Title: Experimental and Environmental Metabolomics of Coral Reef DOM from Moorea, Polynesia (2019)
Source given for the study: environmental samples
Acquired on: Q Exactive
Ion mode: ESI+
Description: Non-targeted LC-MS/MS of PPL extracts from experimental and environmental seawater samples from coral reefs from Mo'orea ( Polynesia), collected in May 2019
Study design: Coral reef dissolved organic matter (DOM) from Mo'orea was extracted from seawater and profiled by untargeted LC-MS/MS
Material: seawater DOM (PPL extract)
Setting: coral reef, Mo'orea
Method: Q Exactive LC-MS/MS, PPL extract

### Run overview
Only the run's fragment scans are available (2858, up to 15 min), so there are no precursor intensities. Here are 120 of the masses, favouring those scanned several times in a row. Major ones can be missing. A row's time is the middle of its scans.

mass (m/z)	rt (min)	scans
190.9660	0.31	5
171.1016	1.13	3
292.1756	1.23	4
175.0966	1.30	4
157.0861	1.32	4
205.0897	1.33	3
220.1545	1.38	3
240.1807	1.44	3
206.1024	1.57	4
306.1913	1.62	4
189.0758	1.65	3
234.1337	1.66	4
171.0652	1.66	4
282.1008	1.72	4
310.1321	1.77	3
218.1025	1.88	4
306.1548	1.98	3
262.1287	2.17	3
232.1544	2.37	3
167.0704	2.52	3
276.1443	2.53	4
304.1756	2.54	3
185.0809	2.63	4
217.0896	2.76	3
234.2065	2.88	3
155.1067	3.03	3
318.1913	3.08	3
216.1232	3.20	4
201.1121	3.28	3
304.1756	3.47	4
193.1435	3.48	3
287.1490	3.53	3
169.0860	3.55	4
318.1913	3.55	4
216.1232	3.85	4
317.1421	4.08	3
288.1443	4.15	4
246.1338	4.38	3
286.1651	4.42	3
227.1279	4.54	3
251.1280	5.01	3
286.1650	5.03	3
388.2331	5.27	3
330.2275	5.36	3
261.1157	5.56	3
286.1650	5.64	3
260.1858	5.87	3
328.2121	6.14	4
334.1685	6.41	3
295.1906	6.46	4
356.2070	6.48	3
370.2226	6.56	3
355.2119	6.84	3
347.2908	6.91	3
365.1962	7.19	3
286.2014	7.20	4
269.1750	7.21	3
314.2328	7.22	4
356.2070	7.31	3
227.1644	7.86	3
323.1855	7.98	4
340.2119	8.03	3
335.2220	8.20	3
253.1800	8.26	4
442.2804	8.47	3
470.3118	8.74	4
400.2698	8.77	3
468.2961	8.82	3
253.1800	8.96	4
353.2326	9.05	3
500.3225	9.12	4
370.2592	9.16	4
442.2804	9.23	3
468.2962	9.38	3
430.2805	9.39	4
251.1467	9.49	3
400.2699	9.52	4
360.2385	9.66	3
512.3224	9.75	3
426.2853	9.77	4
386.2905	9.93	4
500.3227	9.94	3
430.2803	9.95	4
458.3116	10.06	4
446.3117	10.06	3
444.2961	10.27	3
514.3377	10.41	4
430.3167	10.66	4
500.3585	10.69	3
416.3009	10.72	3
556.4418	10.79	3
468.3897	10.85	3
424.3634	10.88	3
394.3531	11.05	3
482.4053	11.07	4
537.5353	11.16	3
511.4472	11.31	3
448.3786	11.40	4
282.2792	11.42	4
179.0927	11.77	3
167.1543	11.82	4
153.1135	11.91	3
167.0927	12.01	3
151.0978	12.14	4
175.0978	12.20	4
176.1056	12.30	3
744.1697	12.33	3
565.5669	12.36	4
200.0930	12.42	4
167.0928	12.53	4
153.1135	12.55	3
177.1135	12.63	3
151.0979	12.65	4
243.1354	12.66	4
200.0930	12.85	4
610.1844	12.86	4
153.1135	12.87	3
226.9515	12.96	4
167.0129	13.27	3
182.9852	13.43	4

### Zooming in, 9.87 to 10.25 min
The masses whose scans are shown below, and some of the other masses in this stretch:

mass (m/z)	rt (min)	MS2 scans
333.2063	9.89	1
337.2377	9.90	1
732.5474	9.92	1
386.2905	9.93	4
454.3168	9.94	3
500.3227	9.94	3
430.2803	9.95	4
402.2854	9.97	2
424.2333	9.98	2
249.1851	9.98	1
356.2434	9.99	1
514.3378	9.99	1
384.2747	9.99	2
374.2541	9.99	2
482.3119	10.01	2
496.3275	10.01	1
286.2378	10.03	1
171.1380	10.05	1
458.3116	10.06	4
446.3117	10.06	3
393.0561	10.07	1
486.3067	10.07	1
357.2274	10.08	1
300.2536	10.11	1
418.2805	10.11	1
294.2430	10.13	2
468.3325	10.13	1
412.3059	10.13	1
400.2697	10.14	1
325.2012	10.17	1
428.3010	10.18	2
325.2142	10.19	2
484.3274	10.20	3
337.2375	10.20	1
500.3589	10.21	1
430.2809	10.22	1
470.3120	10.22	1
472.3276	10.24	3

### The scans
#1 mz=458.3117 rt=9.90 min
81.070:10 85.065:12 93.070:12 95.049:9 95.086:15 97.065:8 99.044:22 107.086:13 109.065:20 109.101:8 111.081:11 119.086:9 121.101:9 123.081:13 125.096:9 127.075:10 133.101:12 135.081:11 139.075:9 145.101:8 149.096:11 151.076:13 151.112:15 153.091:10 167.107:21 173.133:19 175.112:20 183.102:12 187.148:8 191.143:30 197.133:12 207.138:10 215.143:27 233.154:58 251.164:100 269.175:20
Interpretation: Likely formula C24H40O7 ([M+NH4]+, ion C24H44NO7+). Estimated probability 0.98. Class: Prenol lipids.
Assigned peaks:
269.175 = C15H25O4+
251.164 = C15H23O3+
233.154 = C15H21O2+
215.143 = C15H19O+
207.138 = C13H19O2+
197.133 = C15H17+
191.143 = C13H19O+
187.148 = C14H19+
183.102 = C10H15O3+
175.112 = C12H15O+
173.133 = C13H17+
167.107 = C10H15O2+
151.112 = C10H15O+
151.076 = C9H11O2+
145.101 = C11H13+
127.075 = C7H11O2+
125.096 = C8H13O+
119.086 = C9H11+
111.081 = C7H11O+
109.101 = C8H13+
109.065 = C7H9O+
107.086 = C8H11+
99.044 = C5H7O2+
97.065 = C6H9O+
95.086 = C7H11+
95.049 = C6H7O+
93.070 = C7H9+
85.065 = C5H9O+
81.070 = C6H9+

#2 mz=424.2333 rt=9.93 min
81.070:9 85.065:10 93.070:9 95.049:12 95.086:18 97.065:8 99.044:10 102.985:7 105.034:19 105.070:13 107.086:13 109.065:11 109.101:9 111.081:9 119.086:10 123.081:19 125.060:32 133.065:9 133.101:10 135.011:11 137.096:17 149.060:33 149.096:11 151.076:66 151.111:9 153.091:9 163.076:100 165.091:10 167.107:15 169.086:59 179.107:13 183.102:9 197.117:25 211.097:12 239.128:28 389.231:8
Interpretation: Likely formula C22H30O7 ([M+NH4]+, ion C22H34NO7+). Estimated probability 0.97.
Assigned peaks:
239.128 = C13H19O4+
211.097 = C11H15O4+
197.117 = C11H17O3+
183.102 = C10H15O3+
179.107 = C11H15O2+
169.086 = C9H13O3+
167.107 = C10H15O2+
163.076 = C10H11O2+
151.111 = C10H15O+
151.076 = C9H11O2+
149.060 = C9H9O2+
137.096 = C9H13O+
133.065 = C9H9O+
119.086 = C9H11+
111.081 = C7H11O+
109.101 = C8H13+
109.065 = C7H9O+
107.086 = C8H11+
105.070 = C8H9+
105.034 = C7H5O+
99.044 = C5H7O2+
97.065 = C6H9O+
95.086 = C7H11+
95.049 = C6H7O+
93.070 = C7H9+
85.065 = C5H9O+
81.070 = C6H9+

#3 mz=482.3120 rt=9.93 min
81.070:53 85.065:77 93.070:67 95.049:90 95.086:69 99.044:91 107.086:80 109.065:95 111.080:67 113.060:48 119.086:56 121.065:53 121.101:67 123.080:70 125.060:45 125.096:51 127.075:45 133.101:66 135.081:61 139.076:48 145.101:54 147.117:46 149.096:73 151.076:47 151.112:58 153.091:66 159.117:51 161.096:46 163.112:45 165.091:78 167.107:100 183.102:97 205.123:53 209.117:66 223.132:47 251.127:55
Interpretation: Likely formula C26H40O7 ([M+NH4]+, ion C26H44NO7+). Estimated probability 0.91.
Assigned peaks:
251.127 = C14H19O4+
209.117 = C12H17O3+
205.123 = C13H17O2+
183.102 = C10H15O3+
167.107 = C10H15O2+
163.112 = C11H15O+
161.096 = C11H13O+
159.117 = C12H15+
151.112 = C10H15O+
151.076 = C9H11O2+
147.117 = C11H15+
145.101 = C11H13+
127.075 = C7H11O2+
125.096 = C8H13O+
121.065 = C8H9O+
119.086 = C9H11+
113.060 = C6H9O2+
111.080 = C7H11O+
109.065 = C7H9O+
107.086 = C8H11+
99.044 = C5H7O2+
95.086 = C7H11+
95.049 = C6H7O+
93.070 = C7H9+
85.065 = C5H9O+
81.070 = C6H9+

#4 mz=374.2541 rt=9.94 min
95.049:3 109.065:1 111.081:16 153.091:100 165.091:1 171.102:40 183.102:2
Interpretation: Ion formula C19H36NO6+; adduct and structure open. Estimated probability 0.98.
Assigned peaks:
171.102 = C9H15O3+
111.081 = C7H11O+

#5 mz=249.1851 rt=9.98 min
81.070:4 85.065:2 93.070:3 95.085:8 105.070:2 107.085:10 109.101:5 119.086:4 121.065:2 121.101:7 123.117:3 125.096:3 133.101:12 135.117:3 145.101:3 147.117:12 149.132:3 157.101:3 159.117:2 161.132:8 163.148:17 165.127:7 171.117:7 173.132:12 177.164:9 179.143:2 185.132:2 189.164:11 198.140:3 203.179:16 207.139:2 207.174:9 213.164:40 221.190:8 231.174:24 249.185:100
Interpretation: Ion formula C16H25O2+; adduct and structure open. Estimated probability 1.00.
Assigned peaks:
249.185 = precursor
231.174 = C16H23O+ (H2O lost)
221.190 = C15H25O+ (CO lost)
213.164 = C16H21+ (2 H2O lost)
207.174 = C14H23O+ (C2H2O lost)
207.139 = C13H19O2+ (C3H6 lost)
203.179 = C15H23+ (CH2O2 lost)
189.164 = C14H21+ (C2H4O2 lost)
185.132 = C14H17+
179.143 = C12H19O+ (C4H6O lost)
177.164 = C13H21+ (C3H4O2 lost)
173.132 = C13H17+ (C3H8O2 lost)
171.117 = C13H15+
165.127 = C11H17O+ (C5H8O lost)
163.148 = C12H19+ (C4H6O2 lost)
161.132 = C12H17+ (C4H8O2 lost)
159.117 = C12H15+ (C4H10O2 lost)
149.132 = C11H17+
147.117 = C11H15+
145.101 = C11H13+
135.117 = C10H15+
125.096 = C8H13O+
123.117 = C9H15+
121.065 = C8H9O+
119.086 = C9H11+
109.101 = C8H13+
107.085 = C8H11+
105.070 = C8H9+
95.085 = C7H11+
93.070 = C7H9+
85.065 = C5H9O+
81.070 = C6H9+

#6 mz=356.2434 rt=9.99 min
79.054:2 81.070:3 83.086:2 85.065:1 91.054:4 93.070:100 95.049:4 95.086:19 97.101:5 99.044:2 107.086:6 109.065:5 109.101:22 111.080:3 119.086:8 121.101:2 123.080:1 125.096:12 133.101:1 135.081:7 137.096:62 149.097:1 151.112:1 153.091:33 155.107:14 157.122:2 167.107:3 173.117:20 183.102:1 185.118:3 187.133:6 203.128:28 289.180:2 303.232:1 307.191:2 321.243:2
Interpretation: Ion formula C19H34NO5+; adduct and structure open. Estimated probability 1.00.
Assigned peaks:
203.128 = C10H19O4+
187.133 = C10H19O3+
173.117 = C9H17O3+
155.107 = C9H15O2+
137.096 = C9H13O+
125.096 = C8H13O+
119.086 = C9H11+
109.101 = C8H13+
109.065 = C7H9O+
107.086 = C8H11+
97.101 = C7H13+
95.086 = C7H11+
95.049 = C6H7O+
93.070 = C7H9+
91.054 = C7H7+

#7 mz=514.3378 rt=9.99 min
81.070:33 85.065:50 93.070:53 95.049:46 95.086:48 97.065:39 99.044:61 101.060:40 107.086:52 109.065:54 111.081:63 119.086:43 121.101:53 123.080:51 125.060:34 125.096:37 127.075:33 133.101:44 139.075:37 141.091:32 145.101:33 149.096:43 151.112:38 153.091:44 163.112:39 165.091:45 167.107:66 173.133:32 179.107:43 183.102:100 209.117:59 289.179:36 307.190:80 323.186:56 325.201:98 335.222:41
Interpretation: Likely formula C27H44O8 ([M+NH4]+, ion C27H48NO8+). Estimated probability 0.97.
Assigned peaks:
335.222 = C20H31O4+
325.201 = C18H29O5+
323.186 = C18H27O5+
307.190 = C18H27O4+
209.117 = C12H17O3+
183.102 = C10H15O3+
179.107 = C11H15O2+
173.133 = C13H17+
167.107 = C10H15O2+
163.112 = C11H15O+
151.112 = C10H15O+
145.101 = C11H13+
141.091 = C8H13O2+
127.075 = C7H11O2+
125.096 = C8H13O+
119.086 = C9H11+
111.081 = C7H11O+
109.065 = C7H9O+
107.086 = C8H11+
101.060 = C5H9O2+
99.044 = C5H7O2+
97.065 = C6H9O+
95.086 = C7H11+
95.049 = C6H7O+
93.070 = C7H9+
85.065 = C5H9O+
81.070 = C6H9+

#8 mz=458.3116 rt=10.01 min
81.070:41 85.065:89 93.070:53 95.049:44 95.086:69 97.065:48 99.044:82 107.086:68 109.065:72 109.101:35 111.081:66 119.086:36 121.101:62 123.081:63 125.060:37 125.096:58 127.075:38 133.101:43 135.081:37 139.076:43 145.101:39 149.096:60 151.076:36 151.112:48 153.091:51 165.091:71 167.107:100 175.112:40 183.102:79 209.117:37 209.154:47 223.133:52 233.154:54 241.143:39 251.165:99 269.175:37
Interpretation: Ion formula C24H44NO7+; adduct and structure open. Estimated probability 0.98.
Assigned peaks:
269.175 = C15H25O4+
251.165 = C15H23O3+
241.143 = C13H21O4+
233.154 = C15H21O2+
223.133 = C13H19O3+
209.154 = C13H21O2+
209.117 = C12H17O3+
183.102 = C10H15O3+
175.112 = C12H15O+
167.107 = C10H15O2+
151.112 = C10H15O+
151.076 = C9H11O2+
145.101 = C11H13+
127.075 = C7H11O2+
125.096 = C8H13O+
119.086 = C9H11+
111.081 = C7H11O+
109.101 = C8H13+
109.065 = C7H9O+
107.086 = C8H11+
99.044 = C5H7O2+
97.065 = C6H9O+
95.086 = C7H11+
95.049 = C6H7O+
93.070 = C7H9+
85.065 = C5H9O+
81.070 = C6H9+

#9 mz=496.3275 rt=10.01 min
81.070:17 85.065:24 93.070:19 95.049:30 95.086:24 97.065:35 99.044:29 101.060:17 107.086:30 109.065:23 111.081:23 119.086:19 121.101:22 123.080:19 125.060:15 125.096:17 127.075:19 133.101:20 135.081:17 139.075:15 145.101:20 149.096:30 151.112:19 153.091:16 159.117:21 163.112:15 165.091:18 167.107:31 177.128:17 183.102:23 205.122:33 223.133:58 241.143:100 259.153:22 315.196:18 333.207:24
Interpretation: Likely formula C27H42O7 ([M+NH4]+, ion C27H46NO7+). Estimated probability 0.81.
Assigned peaks:
333.207 = C20H29O4+
259.153 = C13H23O5+
241.143 = C13H21O4+
223.133 = C13H19O3+
205.122 = C13H17O2+
183.102 = C10H15O3+
177.128 = C12H17O+
167.107 = C10H15O2+
163.112 = C11H15O+
159.117 = C12H15+
151.112 = C10H15O+
145.101 = C11H13+
127.075 = C7H11O2+
125.096 = C8H13O+
119.086 = C9H11+
111.081 = C7H11O+
109.065 = C7H9O+
107.086 = C8H11+
101.060 = C5H9O2+
99.044 = C5H7O2+
97.065 = C6H9O+
95.086 = C7H11+
95.049 = C6H7O+
93.070 = C7H9+
85.065 = C5H9O+
81.070 = C6H9+

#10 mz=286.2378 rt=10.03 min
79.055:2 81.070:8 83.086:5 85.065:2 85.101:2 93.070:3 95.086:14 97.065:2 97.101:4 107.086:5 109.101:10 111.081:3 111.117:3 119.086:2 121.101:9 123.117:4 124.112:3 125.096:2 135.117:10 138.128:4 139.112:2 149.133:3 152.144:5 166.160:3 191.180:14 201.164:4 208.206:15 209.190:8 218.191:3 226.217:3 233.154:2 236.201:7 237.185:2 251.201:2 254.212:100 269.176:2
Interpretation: Ion formula C16H32NO3+; adduct and structure open. Estimated probability 1.00.
Assigned peaks:
254.212 = C15H28NO2+ (CH4O lost)
236.201 = C15H26NO+
209.190 = C14H25O+ (C2H7NO2 lost)
208.206 = C14H26N+ (C2H6O3 lost)
191.180 = C14H23+
152.144 = C10H18N+
138.128 = C9H16N+
135.117 = C10H15+
109.101 = C8H13+
107.086 = C8H11+
97.101 = C7H13+
95.086 = C7H11+
83.086 = C6H11+
81.070 = C6H9+

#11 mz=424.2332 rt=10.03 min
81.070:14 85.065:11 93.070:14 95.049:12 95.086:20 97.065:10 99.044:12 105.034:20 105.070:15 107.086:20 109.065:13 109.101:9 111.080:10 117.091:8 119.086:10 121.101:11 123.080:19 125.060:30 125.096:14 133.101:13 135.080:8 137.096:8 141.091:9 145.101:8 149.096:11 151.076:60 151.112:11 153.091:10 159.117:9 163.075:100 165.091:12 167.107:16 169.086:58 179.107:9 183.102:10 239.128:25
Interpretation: Likely formula C22H30O7 ([M+NH4]+, ion C22H34NO7+). Estimated probability 0.96.
Assigned peaks:
239.128 = C13H19O4+
183.102 = C10H15O3+
179.107 = C11H15O2+
169.086 = C9H13O3+
167.107 = C10H15O2+
163.075 = C10H11O2+
159.117 = C12H15+
151.112 = C10H15O+
151.076 = C9H11O2+
145.101 = C11H13+
141.091 = C8H13O2+
137.096 = C9H13O+
125.096 = C8H13O+
119.086 = C9H11+
117.091 = C6H13O2+
111.080 = C7H11O+
109.101 = C8H13+
109.065 = C7H9O+
107.086 = C8H11+
105.070 = C8H9+
105.034 = C7H5O+
99.044 = C5H7O2+
97.065 = C6H9O+
95.086 = C7H11+
95.049 = C6H7O+
93.070 = C7H9+
85.065 = C5H9O+
81.070 = C6H9+

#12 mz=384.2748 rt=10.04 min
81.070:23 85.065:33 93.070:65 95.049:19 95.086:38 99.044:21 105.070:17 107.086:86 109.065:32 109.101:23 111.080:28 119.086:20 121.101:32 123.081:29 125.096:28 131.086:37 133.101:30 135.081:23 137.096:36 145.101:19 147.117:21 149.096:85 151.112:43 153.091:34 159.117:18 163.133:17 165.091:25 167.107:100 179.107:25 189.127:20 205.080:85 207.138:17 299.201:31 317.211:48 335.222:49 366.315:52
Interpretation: Likely formula C21H34O5 ([M+NH4]+, ion C21H38NO5+). Estimated probability 0.97.
Assigned peaks:
335.222 = C20H31O4+
317.211 = C20H29O3+
299.201 = C20H27O2+
207.138 = C13H19O2+
189.127 = C13H17O+
179.107 = C11H15O2+
167.107 = C10H15O2+
163.133 = C8H19O3+
159.117 = C12H15+
151.112 = C10H15O+
147.117 = C11H15+
145.101 = C11H13+
137.096 = C9H13O+
131.086 = C10H11+
125.096 = C8H13O+
119.086 = C9H11+
111.080 = C7H11O+
109.101 = C8H13+
109.065 = C7H9O+
107.086 = C8H11+
105.070 = C8H9+
99.044 = C5H7O2+
95.086 = C7H11+
95.049 = C6H7O+
93.070 = C7H9+
85.065 = C5H9O+
81.070 = C6H9+

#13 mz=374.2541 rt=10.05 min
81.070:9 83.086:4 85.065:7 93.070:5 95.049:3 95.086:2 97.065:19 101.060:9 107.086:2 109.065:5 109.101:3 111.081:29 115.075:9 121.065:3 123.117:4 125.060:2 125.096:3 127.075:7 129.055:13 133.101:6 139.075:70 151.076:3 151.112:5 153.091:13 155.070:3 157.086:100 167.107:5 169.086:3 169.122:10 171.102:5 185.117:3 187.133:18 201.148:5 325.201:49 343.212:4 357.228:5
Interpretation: Ion formula C19H36NO6+; adduct and structure open. Estimated probability 0.99.
Assigned peaks:
357.228 = C19H33O6+ (NH3 lost)
325.201 = C18H29O5+
201.148 = C11H21O3+
187.133 = C10H19O3+
171.102 = C9H15O3+
169.122 = C10H17O2+
167.107 = C10H15O2+
157.086 = C8H13O3+
151.112 = C10H15O+
129.055 = C6H9O3+
127.075 = C7H11O2+
115.075 = C6H11O2+
111.081 = C7H11O+
109.065 = C7H9O+
101.060 = C5H9O2+
97.065 = C6H9O+
93.070 = C7H9+
85.065 = C5H9O+
83.086 = C6H11+
81.070 = C6H9+

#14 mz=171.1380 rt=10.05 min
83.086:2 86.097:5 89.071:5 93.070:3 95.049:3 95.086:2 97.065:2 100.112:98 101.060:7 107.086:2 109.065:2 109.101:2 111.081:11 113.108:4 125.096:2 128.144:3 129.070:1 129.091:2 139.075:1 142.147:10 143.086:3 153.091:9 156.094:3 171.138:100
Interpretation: Likely formula C10H18O2 ([M+H]+, ion C10H19O2+).

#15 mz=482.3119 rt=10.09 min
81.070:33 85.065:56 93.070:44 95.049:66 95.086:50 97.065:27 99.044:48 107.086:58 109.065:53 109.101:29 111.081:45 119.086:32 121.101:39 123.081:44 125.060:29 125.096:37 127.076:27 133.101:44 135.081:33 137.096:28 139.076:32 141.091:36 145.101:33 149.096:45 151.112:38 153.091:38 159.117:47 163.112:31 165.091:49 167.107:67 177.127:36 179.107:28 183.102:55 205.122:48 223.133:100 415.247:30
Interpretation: Likely formula C26H40O7 ([M+NH4]+, ion C26H44NO7+). This scan alone may not settle the call. Estimated probability 0.85.
Assigned peaks:
223.133 = C13H19O3+
205.122 = C13H17O2+
183.102 = C10H15O3+
179.107 = C11H15O2+
177.127 = C12H17O+
167.107 = C10H15O2+
163.112 = C11H15O+
159.117 = C12H15+
151.112 = C10H15O+
145.101 = C11H13+
141.091 = C8H13O2+
137.096 = C9H13O+
127.076 = C7H11O2+
125.096 = C8H13O+
119.086 = C9H11+
111.081 = C7H11O+
109.101 = C8H13+
109.065 = C7H9O+
107.086 = C8H11+
99.044 = C5H7O2+
97.065 = C6H9O+
95.086 = C7H11+
95.049 = C6H7O+
93.070 = C7H9+
85.065 = C5H9O+
81.070 = C6H9+

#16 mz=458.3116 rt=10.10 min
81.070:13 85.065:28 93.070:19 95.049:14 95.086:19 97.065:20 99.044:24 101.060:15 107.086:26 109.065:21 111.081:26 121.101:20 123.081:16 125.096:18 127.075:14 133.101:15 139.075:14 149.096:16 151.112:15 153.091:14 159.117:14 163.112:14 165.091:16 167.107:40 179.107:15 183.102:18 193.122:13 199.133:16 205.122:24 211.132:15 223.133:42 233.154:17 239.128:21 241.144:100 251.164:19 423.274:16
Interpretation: Likely formula C24H40O7 ([M+NH4]+, ion C24H44NO7+). Estimated probability 0.96.
Assigned peaks:
423.274 = C24H39O6+ (H2O + NH3 lost)
251.164 = C15H23O3+
241.144 = C13H21O4+
239.128 = C13H19O4+
233.154 = C15H21O2+
223.133 = C13H19O3+
211.132 = C12H19O3+
205.122 = C13H17O2+
199.133 = C11H19O3+
193.122 = C12H17O2+
183.102 = C10H15O3+
179.107 = C11H15O2+
167.107 = C10H15O2+
163.112 = C11H15O+
159.117 = C12H15+
151.112 = C10H15O+
127.075 = C7H11O2+
125.096 = C8H13O+
111.081 = C7H11O+
109.065 = C7H9O+
107.086 = C8H11+
101.060 = C5H9O2+
99.044 = C5H7O2+
97.065 = C6H9O+
95.086 = C7H11+
95.049 = C6H7O+
93.070 = C7H9+
85.065 = C5H9O+
81.070 = C6H9+

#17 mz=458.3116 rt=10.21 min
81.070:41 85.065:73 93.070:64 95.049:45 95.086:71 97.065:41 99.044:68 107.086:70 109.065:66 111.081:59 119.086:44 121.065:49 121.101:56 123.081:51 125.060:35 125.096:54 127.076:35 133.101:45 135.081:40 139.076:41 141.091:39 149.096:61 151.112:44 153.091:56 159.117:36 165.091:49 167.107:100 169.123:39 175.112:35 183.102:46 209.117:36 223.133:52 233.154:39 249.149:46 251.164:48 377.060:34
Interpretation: Ion formula C24H44NO7+; adduct and structure open. Estimated probability 0.98.
Assigned peaks:
251.164 = C15H23O3+
249.149 = C15H21O3+
233.154 = C15H21O2+
223.133 = C13H19O3+
209.117 = C12H17O3+
183.102 = C10H15O3+
175.112 = C12H15O+
169.123 = C10H17O2+
167.107 = C10H15O2+
159.117 = C12H15+
151.112 = C10H15O+
141.091 = C8H13O2+
127.076 = C7H11O2+
125.096 = C8H13O+
121.065 = C8H9O+
119.086 = C9H11+
111.081 = C7H11O+
109.065 = C7H9O+
107.086 = C8H11+
99.044 = C5H7O2+
97.065 = C6H9O+
95.086 = C7H11+
95.049 = C6H7O+
93.070 = C7H9+
85.065 = C5H9O+
81.070 = C6H9+

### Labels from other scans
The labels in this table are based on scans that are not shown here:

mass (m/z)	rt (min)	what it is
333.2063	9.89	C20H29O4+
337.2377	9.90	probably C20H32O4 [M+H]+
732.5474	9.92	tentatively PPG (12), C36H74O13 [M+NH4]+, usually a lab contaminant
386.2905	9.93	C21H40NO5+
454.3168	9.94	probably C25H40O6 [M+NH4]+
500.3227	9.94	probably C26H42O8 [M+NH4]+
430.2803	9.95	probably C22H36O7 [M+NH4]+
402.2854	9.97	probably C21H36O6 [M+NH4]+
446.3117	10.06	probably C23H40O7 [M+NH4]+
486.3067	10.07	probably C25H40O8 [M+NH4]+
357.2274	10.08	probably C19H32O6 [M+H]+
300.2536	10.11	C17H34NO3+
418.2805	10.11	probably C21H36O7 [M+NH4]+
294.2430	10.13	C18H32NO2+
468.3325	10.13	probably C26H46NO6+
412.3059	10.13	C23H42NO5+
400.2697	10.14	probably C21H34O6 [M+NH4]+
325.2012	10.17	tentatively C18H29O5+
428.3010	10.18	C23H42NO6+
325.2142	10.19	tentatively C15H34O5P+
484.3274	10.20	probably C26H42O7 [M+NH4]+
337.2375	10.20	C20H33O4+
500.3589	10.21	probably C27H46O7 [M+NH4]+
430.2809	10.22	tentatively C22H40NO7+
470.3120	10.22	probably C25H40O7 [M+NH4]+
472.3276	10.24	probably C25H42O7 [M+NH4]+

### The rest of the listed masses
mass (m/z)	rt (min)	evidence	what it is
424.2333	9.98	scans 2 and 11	probably C22H30O7 [M+NH4]+
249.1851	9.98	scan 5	C16H25O2+
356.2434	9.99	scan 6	C19H34NO5+
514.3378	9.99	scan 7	probably C27H44O8 [M+NH4]+
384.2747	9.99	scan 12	probably C21H34O5 [M+NH4]+
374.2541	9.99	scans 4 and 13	C19H36NO6+
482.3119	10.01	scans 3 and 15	probably C26H40O7 [M+NH4]+
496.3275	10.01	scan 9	probably C27H42O7 [M+NH4]+
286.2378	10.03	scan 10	C16H32NO3+
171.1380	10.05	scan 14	probably C10H18O2 [M+H]+
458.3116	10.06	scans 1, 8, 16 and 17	probably C24H40O7 [M+NH4]+
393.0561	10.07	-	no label